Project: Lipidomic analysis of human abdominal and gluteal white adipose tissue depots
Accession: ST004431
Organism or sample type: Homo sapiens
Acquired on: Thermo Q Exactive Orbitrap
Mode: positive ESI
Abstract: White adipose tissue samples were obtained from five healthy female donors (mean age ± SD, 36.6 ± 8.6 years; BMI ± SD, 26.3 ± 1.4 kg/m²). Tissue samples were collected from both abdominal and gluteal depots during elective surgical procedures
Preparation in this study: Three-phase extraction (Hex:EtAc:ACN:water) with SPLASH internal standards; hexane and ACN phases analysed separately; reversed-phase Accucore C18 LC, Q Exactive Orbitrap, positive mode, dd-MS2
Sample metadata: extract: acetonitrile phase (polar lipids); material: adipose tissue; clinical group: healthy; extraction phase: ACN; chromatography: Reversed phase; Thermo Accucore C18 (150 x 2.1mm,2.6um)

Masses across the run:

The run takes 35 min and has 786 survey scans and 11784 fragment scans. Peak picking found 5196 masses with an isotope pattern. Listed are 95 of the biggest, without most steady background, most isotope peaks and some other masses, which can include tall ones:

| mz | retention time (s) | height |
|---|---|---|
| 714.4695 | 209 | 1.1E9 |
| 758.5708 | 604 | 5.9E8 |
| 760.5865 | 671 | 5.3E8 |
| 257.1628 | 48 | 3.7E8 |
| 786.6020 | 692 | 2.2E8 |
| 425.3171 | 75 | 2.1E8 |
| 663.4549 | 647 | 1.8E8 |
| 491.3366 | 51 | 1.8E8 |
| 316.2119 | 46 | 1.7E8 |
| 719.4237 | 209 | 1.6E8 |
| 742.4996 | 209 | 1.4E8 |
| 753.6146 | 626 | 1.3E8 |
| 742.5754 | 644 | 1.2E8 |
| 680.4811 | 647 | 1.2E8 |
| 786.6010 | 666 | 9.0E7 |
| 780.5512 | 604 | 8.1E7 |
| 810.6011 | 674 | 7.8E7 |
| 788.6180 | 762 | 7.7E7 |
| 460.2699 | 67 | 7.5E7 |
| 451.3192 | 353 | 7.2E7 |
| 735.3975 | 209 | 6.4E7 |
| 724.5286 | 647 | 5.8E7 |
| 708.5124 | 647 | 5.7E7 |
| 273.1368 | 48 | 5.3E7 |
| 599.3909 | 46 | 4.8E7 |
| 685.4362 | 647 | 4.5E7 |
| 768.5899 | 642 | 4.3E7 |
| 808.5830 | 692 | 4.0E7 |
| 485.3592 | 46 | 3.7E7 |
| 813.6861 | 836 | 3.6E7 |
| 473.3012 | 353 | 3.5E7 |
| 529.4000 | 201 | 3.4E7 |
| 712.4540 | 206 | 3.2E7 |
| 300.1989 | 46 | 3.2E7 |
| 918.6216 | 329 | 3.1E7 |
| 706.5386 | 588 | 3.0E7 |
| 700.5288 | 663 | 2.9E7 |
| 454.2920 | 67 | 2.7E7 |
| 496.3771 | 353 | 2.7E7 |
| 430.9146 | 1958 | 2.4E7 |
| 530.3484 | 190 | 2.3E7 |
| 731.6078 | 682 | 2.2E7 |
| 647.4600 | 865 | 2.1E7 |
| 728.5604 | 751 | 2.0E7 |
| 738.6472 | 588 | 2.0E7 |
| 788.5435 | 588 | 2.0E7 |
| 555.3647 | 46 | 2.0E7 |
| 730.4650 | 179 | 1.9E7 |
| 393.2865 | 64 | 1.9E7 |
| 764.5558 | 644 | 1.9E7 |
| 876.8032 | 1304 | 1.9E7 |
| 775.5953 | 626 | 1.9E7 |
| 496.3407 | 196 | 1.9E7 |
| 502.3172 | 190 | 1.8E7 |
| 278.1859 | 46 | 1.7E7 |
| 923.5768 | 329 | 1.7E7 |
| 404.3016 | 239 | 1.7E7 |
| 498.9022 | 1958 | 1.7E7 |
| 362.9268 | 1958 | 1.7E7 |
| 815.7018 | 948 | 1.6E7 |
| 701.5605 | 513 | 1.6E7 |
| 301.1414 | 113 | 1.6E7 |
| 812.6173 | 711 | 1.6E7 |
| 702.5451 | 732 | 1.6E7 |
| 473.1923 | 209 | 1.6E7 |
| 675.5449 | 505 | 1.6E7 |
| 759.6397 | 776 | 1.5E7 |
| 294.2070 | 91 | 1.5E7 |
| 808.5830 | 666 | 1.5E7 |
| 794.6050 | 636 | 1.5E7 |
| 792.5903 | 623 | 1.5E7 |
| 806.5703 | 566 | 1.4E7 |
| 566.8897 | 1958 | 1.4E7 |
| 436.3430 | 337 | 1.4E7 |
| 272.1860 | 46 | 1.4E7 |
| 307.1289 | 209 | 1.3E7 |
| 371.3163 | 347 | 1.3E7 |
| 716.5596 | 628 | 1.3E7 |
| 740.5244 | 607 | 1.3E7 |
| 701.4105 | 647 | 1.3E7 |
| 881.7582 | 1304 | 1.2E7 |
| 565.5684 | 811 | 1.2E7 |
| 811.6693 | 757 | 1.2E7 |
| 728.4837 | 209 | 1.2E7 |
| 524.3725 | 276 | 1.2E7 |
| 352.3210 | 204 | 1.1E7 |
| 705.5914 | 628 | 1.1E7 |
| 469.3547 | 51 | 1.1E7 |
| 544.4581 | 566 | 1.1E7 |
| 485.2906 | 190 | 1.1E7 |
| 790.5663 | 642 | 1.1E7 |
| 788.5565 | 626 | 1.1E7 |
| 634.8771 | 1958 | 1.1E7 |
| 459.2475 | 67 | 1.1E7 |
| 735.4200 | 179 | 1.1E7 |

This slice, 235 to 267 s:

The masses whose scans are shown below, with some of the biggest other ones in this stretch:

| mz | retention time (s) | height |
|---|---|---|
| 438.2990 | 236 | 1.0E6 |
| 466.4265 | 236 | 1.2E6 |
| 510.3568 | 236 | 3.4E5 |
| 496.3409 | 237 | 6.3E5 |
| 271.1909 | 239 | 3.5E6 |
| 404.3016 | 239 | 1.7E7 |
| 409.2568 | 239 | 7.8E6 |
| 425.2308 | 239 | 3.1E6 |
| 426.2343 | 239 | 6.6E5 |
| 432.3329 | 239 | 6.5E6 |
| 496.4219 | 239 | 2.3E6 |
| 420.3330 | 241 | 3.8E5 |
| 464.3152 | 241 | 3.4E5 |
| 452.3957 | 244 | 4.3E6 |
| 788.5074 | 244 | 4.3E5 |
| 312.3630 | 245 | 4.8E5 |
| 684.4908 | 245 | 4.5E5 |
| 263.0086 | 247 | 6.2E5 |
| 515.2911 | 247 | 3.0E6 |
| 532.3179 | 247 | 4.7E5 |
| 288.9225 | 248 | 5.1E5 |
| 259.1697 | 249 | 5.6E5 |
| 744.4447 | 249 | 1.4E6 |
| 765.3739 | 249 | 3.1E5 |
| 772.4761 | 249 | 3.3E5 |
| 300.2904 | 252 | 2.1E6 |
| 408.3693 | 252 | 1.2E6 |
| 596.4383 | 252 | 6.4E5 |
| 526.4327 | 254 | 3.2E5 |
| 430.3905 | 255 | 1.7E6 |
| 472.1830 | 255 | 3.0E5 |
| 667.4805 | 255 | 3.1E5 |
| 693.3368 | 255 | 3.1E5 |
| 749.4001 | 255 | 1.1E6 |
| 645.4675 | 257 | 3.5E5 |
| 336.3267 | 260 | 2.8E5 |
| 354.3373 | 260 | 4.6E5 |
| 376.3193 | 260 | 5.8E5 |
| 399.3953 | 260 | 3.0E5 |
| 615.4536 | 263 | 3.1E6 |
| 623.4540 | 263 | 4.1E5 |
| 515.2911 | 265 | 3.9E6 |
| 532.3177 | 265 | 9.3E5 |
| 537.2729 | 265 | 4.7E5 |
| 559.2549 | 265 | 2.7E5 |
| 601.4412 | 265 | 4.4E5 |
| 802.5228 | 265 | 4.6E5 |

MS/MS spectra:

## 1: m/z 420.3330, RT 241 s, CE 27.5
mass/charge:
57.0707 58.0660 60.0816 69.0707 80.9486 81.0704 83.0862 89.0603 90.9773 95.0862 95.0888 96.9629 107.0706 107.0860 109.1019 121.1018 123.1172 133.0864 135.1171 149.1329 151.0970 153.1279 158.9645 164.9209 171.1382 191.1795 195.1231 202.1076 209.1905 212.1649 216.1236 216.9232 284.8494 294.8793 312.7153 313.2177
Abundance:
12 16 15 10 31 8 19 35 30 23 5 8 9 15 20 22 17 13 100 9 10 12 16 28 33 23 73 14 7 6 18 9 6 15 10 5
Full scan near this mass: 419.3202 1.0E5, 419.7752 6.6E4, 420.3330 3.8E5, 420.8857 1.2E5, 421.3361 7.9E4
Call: Ion formula probably C22H46NO6+.

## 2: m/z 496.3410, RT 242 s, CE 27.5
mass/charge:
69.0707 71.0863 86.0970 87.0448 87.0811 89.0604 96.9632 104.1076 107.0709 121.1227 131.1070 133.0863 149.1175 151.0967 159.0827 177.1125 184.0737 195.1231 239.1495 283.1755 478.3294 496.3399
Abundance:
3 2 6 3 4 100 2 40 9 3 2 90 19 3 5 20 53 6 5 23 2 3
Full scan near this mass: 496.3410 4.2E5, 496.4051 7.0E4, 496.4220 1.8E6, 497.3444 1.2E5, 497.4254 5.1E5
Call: The ion is C24H51NO7P+. Likely class: Glycerophospholipids.

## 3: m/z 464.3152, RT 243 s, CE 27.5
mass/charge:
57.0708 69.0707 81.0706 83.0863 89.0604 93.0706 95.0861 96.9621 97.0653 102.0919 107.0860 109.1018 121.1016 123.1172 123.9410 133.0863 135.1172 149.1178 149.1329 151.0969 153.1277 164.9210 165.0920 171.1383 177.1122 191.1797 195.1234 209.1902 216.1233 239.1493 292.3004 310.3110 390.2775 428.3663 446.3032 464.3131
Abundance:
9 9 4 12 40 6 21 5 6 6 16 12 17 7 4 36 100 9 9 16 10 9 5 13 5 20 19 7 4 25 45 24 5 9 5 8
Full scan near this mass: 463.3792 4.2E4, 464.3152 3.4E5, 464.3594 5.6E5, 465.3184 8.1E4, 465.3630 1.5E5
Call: Ion formula probably C23H47NO6P+. This spectrum alone may not be enough to confirm it. The spectrum may be mixed.

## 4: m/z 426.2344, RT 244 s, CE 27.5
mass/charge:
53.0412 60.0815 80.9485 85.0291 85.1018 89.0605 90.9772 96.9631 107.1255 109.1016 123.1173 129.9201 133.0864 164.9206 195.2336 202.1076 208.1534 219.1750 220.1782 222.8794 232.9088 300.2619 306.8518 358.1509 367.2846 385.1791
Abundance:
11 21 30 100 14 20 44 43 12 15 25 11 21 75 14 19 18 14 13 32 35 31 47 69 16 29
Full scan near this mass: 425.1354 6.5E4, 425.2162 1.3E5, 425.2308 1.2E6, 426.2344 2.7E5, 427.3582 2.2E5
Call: Fragments with one fitting formula: 133.0864 C6H13O3+, 123.1173 C9H15+, 109.1016 C8H13+, 85.1018 C6H13+, 85.0291 C4H5O2+. No confident formula. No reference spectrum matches.

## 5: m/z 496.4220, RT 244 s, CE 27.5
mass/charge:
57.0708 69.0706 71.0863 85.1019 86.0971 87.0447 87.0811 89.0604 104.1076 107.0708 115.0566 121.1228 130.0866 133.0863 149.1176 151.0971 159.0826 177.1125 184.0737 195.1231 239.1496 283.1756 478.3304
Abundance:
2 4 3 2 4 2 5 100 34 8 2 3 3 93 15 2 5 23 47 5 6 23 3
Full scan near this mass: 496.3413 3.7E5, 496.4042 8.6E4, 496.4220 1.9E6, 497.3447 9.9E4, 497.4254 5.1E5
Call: Fragments with one fitting formula: 149.1176 C7H17O3+, 133.0863 C6H13O3+, 107.0708 C4H11O3+, 104.1076 C5H14NO+, 89.0604 C4H9O2+. No confident formula. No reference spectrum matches.

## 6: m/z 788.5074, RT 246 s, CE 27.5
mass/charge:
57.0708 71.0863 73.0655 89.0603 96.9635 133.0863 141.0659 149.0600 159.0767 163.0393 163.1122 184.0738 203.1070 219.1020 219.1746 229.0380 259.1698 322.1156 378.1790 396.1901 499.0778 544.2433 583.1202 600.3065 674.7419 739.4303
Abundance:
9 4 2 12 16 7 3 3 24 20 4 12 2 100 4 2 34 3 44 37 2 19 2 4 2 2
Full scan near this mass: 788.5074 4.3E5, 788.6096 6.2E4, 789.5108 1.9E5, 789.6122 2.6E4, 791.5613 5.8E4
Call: Fragments with one fitting formula: 159.0767 C6H11N2O3+, 133.0863 C6H13O3+, 89.0603 C4H9O2+. No confident formula. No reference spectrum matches.

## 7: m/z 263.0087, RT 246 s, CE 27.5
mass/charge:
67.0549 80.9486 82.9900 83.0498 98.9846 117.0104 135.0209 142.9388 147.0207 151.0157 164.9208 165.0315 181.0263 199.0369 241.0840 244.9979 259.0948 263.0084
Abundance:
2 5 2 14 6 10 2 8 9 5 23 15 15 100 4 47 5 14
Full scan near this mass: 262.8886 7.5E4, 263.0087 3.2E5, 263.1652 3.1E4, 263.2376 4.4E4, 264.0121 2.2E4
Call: Precursor loses H2O to 244.9979, H3PO4 to 165.0315. Ranked ion formulas (unconfirmed): C5H13O8P2+ 0.83; C11H9ClNaO4+ 0.12. If right, neutral C5H12O8P2, [M+H]+. If C5H13O8P2+: fragments: 244.9979 C5H11O7P2+, 181.0263 C5H10O5P+, 165.0315 C5H10O4P+. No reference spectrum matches.

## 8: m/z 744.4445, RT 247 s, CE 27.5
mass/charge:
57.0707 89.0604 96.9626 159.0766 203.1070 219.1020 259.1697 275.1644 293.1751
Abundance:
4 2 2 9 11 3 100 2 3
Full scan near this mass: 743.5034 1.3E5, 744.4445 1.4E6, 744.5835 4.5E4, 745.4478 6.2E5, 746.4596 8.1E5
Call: Fragments with one fitting formula: 159.0766 C6H11N2O3+. Ranked ion formulas (unconfirmed): C40H62N3O10+ 0.35. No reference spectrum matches.

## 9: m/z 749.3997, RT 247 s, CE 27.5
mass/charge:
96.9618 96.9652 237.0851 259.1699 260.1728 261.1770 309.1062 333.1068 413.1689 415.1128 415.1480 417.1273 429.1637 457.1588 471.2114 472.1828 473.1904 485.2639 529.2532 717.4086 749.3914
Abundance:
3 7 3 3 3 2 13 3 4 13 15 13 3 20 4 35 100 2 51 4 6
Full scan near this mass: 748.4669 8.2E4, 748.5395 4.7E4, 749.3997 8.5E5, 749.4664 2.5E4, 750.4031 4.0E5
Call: Ranked ion formulas (unconfirmed): C40H58N2NaO10+ 0.25. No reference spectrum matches.

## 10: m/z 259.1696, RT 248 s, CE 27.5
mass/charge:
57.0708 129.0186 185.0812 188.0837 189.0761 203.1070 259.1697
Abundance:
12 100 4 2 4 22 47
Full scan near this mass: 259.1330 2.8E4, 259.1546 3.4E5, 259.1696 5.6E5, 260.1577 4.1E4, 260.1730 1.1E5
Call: Precursor loses C4H8 to 203.1070. No confident formula. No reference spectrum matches.

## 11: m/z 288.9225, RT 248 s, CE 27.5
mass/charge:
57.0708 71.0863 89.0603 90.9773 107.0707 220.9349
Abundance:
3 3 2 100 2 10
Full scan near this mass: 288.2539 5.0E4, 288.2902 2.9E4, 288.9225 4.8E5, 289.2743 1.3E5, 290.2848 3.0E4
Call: Likely inorganic or metal-containing ion.

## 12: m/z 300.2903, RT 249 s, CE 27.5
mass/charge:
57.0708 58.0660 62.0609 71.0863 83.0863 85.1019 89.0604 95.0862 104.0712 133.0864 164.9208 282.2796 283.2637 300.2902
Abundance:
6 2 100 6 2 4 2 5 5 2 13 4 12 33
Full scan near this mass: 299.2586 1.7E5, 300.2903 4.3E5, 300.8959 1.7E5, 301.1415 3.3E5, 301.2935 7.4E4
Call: Precursor loses NH3 to 283.2637. Fragments: 283.2637 C18H35O2+, 62.0609 C2H8NO+. Likely Palmitoylethanolamide, CCCCCCCCCCCCCCCC(=O)NCCO or a close isomer (C18H37NO2, [M+H]+). Likely class: Organonitrogen compounds.

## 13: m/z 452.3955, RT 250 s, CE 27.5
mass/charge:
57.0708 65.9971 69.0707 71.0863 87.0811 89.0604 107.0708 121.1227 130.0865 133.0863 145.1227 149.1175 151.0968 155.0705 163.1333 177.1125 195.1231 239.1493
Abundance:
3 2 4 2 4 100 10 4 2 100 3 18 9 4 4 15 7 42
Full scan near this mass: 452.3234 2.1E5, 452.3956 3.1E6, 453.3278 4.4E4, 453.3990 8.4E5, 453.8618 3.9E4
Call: Ion C24H54NO6+, likely [M+NH4]+ of C24H50O6; structure open.
Possible structures for C24H50O6 [M+NH4]+ (probability):
- 0.30 CCCCCCCCCCCCCCOCCOCCOCCOCCOCCO
- 0.09 CCCCCCCCCCOCCOCCOCCOCCOCCOCCCC
- 0.61 other

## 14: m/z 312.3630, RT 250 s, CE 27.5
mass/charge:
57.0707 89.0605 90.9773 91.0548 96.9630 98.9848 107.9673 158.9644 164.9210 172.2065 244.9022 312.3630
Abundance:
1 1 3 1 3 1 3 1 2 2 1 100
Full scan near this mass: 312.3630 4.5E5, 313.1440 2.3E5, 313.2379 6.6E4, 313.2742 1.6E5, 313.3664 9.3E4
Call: Fragments with one fitting formula: 172.2065 C11H26N+, 91.0548 C7H7+, 89.0605 C4H9O2+. No confident formula. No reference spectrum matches.

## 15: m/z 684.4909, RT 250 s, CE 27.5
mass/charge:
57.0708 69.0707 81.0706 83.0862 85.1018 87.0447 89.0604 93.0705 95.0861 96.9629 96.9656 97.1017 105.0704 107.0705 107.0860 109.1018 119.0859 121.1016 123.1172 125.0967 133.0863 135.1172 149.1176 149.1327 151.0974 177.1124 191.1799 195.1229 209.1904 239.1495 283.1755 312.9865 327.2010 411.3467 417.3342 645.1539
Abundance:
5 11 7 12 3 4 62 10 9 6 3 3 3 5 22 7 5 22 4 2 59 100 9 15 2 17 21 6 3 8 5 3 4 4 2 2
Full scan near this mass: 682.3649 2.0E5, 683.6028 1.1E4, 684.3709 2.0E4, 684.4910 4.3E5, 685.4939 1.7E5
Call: Ion C34H70NO12+, likely [M+NH4]+ of C34H66O12; structure open.
Possible structures for C34H66O12 [M+NH4]+ (probability):
- 0.35 CC(C)CC(C)(C#CC(C)(CC(C)C)OCCOCCOCCOCCOCCO)OCCOCCOCCOCCOCCO
- 0.65 other

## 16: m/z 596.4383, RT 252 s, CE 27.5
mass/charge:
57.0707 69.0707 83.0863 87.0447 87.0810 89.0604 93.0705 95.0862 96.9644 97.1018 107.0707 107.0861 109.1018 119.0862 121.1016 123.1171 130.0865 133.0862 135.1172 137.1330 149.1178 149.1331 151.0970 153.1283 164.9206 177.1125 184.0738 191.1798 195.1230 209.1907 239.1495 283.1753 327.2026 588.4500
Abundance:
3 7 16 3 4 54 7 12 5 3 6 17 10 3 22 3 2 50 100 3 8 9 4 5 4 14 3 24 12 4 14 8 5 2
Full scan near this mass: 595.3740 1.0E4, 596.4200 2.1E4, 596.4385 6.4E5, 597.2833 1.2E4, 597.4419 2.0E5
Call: Ion formula probably C30H62NO10+.

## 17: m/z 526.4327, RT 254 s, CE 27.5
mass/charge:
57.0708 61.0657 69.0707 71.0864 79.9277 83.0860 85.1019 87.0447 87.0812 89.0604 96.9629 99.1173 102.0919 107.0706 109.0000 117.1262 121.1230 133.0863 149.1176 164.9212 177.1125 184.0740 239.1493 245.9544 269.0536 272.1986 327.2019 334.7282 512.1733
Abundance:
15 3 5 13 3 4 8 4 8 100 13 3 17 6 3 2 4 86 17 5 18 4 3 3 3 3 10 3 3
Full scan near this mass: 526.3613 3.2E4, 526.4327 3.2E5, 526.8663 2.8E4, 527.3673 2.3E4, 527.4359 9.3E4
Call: Ion C27H60NO8+, likely [M+NH4]+ of C27H56O8; structure open. Likely class: Organooxygen compounds.
Possible structures for C27H56O8 [M+NH4]+ (probability):
- 0.13 CCCCCCCCCCCCCOCCOCCOCCOCCOCCOCCOCCO
- 0.07 CC(C)CCCCCCCCCCOCCOCCOCCOCCOCCOCCOCCO
- 0.04 CCCCCCCCCCCC(C)OCCOCCOCCOCCOCCOCCOCCO (in silico)
- 0.76 other

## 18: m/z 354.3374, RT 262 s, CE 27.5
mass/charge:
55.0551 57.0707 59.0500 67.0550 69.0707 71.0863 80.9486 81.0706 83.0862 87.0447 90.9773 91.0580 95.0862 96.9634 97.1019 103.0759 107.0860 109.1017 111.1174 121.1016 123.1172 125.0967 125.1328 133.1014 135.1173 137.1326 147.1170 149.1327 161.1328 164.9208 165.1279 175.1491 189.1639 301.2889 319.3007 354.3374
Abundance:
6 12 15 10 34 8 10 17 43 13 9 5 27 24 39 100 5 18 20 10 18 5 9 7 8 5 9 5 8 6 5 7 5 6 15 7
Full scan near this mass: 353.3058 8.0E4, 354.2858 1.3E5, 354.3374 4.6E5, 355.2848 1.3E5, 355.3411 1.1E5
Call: Fragments: 103.0759 C5H11O2+, 83.0862 C6H11+. The ion is C22H44NO2+.

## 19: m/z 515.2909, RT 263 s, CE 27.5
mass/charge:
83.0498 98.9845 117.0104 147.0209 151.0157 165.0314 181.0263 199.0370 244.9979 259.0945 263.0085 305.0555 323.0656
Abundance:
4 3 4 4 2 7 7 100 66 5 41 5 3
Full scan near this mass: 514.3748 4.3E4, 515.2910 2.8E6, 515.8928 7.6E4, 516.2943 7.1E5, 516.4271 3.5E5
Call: Ranked ion formulas (unconfirmed): C23H49O8P2+ 0.61. If right, neutral C23H48O8P2, [M+H]+. If C23H49O8P2+: fragment formulas: 263.0085 C5H13O8P2+, 244.9979 C5H11O7P2+, 165.0314 C5H10O4P+. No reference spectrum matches.

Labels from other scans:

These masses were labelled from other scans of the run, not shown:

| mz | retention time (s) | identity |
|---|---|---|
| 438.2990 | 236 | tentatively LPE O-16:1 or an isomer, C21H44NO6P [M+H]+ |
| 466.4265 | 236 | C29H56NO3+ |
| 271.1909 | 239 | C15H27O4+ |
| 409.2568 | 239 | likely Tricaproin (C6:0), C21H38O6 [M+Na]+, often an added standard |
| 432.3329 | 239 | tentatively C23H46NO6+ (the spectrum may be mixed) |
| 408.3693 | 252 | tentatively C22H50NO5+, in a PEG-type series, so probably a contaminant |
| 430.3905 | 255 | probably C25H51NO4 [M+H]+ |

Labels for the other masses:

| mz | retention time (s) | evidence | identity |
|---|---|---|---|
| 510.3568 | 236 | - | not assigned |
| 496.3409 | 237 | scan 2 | C24H51NO7P+ |
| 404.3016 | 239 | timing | probably [M+NH4]+ of the molecule that gives 409.2568 (likely Tricaproin (C6:0)), often an added standard |
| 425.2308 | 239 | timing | probably [M+K]+ of the molecule that gives 409.2568 (likely Tricaproin (C6:0)), often an added standard |
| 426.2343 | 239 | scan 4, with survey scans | probably an isotope peak of 425.2308 |
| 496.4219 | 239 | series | probably an ethoxylated polymer, in a series 44.026 Da apart in neutral mass |
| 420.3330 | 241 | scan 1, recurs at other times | tentatively C22H46NO6+ (perhaps background, or a peak's tail) |
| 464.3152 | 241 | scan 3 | tentatively C23H47NO6P+ (the spectrum may be mixed) |
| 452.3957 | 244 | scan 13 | probably C24H50O6 [M+NH4]+, in a PEG-type series, so probably a contaminant |
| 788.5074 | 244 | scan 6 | not assigned |
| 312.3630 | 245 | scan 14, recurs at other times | not assigned (perhaps background, or a peak's tail) |
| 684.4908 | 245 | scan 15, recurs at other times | probably C34H66O12 [M+NH4]+ (perhaps background, or a peak's tail) |
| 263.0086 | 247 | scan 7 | not assigned |
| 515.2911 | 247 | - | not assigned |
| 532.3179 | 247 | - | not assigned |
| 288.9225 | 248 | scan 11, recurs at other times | probably an inorganic or metal-containing ion (perhaps background, or a peak's tail) |
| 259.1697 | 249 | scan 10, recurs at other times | not assigned (perhaps background, or a peak's tail) |
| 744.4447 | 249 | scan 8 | not assigned |
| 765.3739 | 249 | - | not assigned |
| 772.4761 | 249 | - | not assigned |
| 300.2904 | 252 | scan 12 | likely Palmitoylethanolamide or an isomer, C18H37NO2 [M+H]+ |
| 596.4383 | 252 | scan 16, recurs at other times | tentatively C30H62NO10+ (perhaps background, or a peak's tail) |
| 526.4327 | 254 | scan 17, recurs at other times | probably C27H56O8 [M+NH4]+ (perhaps background, or a peak's tail) |
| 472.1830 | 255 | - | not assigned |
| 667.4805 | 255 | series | probably an ethoxylated polymer, in a series 44.026 Da apart in neutral mass |
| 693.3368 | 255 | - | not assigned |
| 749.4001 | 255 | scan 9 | not assigned |
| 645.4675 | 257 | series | probably an ethoxylated polymer, in a series 44.026 Da apart in neutral mass |
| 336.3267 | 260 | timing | probably [M+H-H2O]+ of the molecule that gives 354.3373 (C22H43NO2) |
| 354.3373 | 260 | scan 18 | C22H44NO2+, which with 376.3193 and 336.3267 fits [M+H]+ of C22H43NO2 |
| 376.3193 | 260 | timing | probably [M+Na]+ of the molecule that gives 354.3373 (C22H43NO2) |
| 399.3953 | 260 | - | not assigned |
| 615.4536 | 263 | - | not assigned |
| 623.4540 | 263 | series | probably an ethoxylated polymer, in a series 44.026 Da apart in neutral mass |
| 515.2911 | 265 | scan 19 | not assigned |
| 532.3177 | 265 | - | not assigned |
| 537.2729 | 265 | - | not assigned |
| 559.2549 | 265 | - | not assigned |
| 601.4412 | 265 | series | probably an ethoxylated polymer, in a series 44.026 Da apart in neutral mass |
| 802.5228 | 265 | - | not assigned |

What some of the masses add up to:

- At 239 s, 3 masses probably come from one molecule, likely Tricaproin (C6:0) (C21H38O6), often an added standard: 409.2568 [M+Na]+, 404.3016 [M+NH4]+ and 425.2308 [M+K]+.
- At 260 s, 3 masses probably come from one molecule, C22H43NO2: 354.3373 [M+H]+, 376.3193 [M+Na]+ and 336.3267 [M+H-H2O]+.